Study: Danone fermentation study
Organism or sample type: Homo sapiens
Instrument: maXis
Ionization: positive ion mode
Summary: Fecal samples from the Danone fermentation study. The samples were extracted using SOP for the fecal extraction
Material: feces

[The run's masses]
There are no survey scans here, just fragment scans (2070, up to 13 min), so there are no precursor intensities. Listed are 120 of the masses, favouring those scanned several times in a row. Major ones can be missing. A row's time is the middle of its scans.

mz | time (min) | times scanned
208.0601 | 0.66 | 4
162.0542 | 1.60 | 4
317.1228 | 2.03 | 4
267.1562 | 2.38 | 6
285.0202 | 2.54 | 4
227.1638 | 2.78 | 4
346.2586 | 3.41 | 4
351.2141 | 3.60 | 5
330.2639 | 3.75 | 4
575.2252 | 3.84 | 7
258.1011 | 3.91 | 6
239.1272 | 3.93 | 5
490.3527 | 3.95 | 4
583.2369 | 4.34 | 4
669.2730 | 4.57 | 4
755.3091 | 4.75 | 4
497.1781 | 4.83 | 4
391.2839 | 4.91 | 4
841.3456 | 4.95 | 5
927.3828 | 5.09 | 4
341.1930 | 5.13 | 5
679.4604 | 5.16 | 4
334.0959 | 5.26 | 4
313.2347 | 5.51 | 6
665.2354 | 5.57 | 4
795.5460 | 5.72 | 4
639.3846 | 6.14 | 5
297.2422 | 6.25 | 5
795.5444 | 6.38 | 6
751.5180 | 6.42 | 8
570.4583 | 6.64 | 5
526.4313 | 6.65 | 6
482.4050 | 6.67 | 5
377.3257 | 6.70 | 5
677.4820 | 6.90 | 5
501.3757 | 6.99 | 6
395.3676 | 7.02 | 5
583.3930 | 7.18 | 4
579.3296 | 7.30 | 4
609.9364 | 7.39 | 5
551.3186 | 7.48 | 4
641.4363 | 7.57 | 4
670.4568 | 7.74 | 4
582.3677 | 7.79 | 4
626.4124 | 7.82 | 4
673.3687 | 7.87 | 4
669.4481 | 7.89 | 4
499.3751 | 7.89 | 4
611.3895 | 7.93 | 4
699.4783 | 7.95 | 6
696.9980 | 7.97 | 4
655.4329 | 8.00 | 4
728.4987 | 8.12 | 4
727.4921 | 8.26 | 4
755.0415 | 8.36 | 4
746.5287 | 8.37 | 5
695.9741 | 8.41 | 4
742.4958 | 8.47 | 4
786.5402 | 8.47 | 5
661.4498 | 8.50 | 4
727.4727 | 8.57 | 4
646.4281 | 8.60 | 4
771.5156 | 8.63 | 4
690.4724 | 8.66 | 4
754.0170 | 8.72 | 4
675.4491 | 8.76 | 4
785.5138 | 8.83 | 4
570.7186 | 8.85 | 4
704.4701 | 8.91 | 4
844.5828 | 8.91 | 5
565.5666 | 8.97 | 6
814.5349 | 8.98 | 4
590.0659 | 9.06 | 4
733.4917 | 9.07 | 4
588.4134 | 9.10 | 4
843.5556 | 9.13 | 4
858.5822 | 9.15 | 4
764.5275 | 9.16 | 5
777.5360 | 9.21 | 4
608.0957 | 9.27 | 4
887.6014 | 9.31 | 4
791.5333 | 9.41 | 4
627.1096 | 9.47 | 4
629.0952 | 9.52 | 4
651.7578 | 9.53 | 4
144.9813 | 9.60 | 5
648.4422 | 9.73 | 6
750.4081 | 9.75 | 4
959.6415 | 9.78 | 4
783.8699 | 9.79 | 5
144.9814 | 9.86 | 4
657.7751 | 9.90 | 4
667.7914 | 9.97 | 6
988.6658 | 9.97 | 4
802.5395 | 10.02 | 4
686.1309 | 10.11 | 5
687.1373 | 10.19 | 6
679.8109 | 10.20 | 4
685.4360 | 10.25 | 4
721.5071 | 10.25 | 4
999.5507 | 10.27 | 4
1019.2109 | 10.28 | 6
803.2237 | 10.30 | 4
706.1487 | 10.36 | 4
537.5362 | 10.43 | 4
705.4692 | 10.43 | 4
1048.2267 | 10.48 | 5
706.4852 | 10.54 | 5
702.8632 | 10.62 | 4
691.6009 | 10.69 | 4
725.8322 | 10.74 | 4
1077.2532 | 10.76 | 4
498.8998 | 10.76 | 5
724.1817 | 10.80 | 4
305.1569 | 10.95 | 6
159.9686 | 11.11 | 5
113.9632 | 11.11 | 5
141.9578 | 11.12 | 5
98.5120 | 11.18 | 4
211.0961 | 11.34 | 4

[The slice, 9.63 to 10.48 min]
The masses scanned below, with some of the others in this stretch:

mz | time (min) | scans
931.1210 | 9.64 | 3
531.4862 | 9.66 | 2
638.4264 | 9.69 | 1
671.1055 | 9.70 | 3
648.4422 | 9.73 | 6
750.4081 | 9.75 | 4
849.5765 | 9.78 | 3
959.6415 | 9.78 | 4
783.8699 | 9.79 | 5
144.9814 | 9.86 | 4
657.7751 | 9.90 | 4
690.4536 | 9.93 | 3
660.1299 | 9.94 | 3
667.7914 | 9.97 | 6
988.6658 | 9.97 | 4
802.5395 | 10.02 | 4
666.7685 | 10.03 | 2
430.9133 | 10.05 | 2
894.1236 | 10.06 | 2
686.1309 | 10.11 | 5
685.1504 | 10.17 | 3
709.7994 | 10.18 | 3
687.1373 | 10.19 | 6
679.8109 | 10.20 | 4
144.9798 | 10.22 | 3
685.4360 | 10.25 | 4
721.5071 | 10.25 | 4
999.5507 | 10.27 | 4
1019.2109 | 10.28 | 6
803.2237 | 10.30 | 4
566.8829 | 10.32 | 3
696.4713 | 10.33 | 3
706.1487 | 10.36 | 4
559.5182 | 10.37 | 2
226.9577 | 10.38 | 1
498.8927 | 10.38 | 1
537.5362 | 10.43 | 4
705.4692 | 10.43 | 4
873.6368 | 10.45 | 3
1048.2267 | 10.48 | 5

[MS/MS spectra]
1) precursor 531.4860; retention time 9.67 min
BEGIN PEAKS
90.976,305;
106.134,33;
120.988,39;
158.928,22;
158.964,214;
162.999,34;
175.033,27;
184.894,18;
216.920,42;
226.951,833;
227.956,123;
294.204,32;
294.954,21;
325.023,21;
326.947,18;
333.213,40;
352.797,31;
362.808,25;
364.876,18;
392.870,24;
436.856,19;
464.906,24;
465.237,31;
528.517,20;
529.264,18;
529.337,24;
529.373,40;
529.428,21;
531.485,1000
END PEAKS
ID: The ion is C32H64N2NaO2+. This ion alone may not settle the call. Some main peaks are unassigned, so the spectrum may be mixed.

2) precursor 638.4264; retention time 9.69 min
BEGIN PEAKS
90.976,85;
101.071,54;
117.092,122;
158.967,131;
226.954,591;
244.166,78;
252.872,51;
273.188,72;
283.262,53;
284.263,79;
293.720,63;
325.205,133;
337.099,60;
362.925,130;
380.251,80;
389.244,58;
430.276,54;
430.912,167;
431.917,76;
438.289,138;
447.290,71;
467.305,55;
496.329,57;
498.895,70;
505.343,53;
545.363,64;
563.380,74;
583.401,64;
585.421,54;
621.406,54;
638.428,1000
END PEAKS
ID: Low-mass fragments fit 117.092 C6H13O2+, 101.071 C4H9N2O+.

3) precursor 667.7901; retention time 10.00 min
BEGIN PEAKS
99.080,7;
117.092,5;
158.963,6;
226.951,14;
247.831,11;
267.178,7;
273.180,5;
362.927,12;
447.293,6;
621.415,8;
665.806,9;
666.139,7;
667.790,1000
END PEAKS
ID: Reads as inorganic or metal-containing ion. Estimated probability 0.80.

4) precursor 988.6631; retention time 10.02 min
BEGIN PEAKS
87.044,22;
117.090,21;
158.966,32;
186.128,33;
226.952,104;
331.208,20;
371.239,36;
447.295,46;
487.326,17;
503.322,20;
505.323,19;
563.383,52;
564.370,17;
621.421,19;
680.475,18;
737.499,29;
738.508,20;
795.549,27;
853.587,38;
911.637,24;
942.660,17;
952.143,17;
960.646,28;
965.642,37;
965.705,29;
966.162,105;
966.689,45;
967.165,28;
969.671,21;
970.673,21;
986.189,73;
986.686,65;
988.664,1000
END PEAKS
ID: Precursor loses CH2O2 to 942.660. Low-mass fragments fit 87.044 C4H7O2+.

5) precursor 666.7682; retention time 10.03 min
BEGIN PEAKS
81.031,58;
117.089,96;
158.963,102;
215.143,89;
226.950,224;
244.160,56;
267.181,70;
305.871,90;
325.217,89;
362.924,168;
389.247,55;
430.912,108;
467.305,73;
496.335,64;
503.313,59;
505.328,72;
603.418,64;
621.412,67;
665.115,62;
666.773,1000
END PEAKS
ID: Reads as inorganic or metal-containing ion. This scan alone may not settle the call. Estimated probability 0.78.

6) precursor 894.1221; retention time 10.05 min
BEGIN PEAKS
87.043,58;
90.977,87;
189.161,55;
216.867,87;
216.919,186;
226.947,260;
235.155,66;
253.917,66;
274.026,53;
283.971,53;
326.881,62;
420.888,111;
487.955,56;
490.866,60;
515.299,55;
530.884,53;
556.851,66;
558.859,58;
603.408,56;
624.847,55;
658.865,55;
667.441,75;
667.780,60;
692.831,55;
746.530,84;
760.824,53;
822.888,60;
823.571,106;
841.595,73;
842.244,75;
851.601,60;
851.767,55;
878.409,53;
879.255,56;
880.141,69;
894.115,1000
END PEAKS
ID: Low-mass fragments fit 87.043 C4H7O2+.

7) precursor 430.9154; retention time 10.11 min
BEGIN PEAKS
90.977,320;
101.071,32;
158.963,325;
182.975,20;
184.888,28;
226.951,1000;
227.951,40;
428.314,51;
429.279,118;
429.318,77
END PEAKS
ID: Reads as salt cluster ion. Estimated probability 0.80.

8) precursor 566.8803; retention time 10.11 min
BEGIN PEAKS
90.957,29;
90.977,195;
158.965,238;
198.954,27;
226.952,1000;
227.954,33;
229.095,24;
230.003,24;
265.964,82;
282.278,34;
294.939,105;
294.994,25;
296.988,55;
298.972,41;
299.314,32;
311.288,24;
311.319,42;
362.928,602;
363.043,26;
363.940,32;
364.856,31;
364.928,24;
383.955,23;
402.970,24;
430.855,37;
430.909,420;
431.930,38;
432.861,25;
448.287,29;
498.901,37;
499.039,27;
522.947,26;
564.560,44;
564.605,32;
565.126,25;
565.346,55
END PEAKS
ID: Reads as inorganic or metal-containing ion. Estimated probability 0.80.

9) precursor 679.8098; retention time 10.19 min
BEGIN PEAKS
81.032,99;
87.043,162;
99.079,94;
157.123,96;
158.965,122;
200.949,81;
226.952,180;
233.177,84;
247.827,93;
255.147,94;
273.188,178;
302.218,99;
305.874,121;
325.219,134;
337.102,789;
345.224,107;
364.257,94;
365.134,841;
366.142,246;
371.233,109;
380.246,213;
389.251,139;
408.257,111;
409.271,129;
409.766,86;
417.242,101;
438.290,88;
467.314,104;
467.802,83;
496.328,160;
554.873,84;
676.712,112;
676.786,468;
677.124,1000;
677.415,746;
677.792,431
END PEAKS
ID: Low-mass fragments fit 157.123 C9H17O2+, 87.043 C4H7O2+.

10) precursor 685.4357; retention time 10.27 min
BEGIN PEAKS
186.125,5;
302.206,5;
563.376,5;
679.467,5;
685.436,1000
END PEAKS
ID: Tentative composition C42H63NaO4P+. This ion alone may not settle the call.

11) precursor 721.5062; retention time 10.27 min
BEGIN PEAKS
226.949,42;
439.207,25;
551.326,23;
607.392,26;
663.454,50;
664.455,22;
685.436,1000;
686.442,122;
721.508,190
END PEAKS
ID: Tentative composition C44H70N2O4P+. This ion alone may not settle the call. Some main peaks are unassigned, so the spectrum may be mixed.

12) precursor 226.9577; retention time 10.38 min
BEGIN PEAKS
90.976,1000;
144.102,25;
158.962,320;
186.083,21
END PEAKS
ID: Reads as inorganic or metal-containing ion. This scan alone may not settle the call. Estimated probability 0.78.

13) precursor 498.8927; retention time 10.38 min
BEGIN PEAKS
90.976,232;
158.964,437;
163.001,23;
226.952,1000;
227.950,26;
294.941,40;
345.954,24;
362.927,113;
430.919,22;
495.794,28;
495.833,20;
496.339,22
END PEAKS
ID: Reads as inorganic or metal-containing ion. Estimated probability 0.80.

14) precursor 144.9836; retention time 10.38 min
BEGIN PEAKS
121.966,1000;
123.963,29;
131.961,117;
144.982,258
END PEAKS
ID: Tentative composition C5H2N2NaS+. This scan alone may not settle the call. Some main peaks are unassigned, so the spectrum may be mixed.

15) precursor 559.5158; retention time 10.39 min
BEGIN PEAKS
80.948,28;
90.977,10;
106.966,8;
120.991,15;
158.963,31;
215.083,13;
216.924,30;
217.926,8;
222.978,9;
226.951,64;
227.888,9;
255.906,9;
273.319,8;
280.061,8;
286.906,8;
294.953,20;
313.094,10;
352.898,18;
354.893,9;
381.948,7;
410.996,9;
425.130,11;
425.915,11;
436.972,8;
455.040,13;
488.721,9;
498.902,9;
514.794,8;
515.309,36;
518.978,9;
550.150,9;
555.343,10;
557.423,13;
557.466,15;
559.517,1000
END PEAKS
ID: The ion is C34H68N2NaO2+. This ion alone may not settle the call.

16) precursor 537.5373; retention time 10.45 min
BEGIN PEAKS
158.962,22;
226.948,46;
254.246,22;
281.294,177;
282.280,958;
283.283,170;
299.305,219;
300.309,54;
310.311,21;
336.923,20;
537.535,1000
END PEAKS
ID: [M+H]+ of C34H68N2O2; a weak lead is N-[2-(hexadecanoylamino)ethyl]hexadecanamide, CCCCCCCCCCCCCCCC(=O)NCCNC(=O)CCCCCCCCCCCCCCC or something close to it. This scan alone may not settle the call. Estimated probability 0.69.
Fragment ions: 537.535 = precursor; 299.305 = C18H39N2O+; 282.280 = C18H36NO+; 281.294 = C18H37N2+

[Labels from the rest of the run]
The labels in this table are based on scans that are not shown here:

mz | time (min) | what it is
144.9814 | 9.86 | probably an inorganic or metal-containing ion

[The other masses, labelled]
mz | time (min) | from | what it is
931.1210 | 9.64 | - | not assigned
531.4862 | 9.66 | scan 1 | probably C32H64N2NaO2+ (the spectrum may be mixed)
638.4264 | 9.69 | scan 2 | not assigned
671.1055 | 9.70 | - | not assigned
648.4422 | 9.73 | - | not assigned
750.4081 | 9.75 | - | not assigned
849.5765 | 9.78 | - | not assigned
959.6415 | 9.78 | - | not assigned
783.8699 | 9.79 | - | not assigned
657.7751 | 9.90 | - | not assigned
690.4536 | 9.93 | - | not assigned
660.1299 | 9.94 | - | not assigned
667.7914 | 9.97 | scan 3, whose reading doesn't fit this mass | not assigned
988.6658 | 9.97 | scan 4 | not assigned
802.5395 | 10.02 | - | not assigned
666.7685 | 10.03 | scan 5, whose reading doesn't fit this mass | not assigned
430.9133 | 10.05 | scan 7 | probably a salt cluster ion
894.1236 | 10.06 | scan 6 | not assigned
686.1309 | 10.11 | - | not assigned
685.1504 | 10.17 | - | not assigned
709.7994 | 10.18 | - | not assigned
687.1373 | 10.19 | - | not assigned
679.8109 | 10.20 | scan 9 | not assigned
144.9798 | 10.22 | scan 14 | tentatively C5H2N2NaS+ (the spectrum may be mixed)
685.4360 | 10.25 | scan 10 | tentatively C42H63NaO4P+
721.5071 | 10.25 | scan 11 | tentatively C44H70N2O4P+ (the spectrum may be mixed)
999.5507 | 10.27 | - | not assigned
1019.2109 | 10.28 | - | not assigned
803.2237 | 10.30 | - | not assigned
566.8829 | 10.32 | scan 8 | probably an inorganic or metal-containing ion
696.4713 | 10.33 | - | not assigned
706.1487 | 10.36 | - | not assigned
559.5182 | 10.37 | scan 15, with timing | probably [M+Na]+ of the molecule that gives 537.5362 (tentatively N-[2-(hexadecanoylamino)ethyl]hexadecanamide or an isomer), usually a lab contaminant
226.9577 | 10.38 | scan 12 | probably an inorganic or metal-containing ion
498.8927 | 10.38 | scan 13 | probably an inorganic or metal-containing ion
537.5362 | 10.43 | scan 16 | tentatively N-[2-(hexadecanoylamino)ethyl]hexadecanamide or an isomer, C34H68N2O2 [M+H]+, usually a lab contaminant
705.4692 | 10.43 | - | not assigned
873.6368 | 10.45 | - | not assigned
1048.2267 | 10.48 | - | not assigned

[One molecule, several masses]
- At 10.43 min, 2 masses probably come from one molecule, tentatively N-[2-(hexadecanoylamino)ethyl]hexadecanamide or an isomer (C34H68N2O2), usually a lab contaminant: 537.5362 [M+H]+ and 559.5182 [M+Na]+.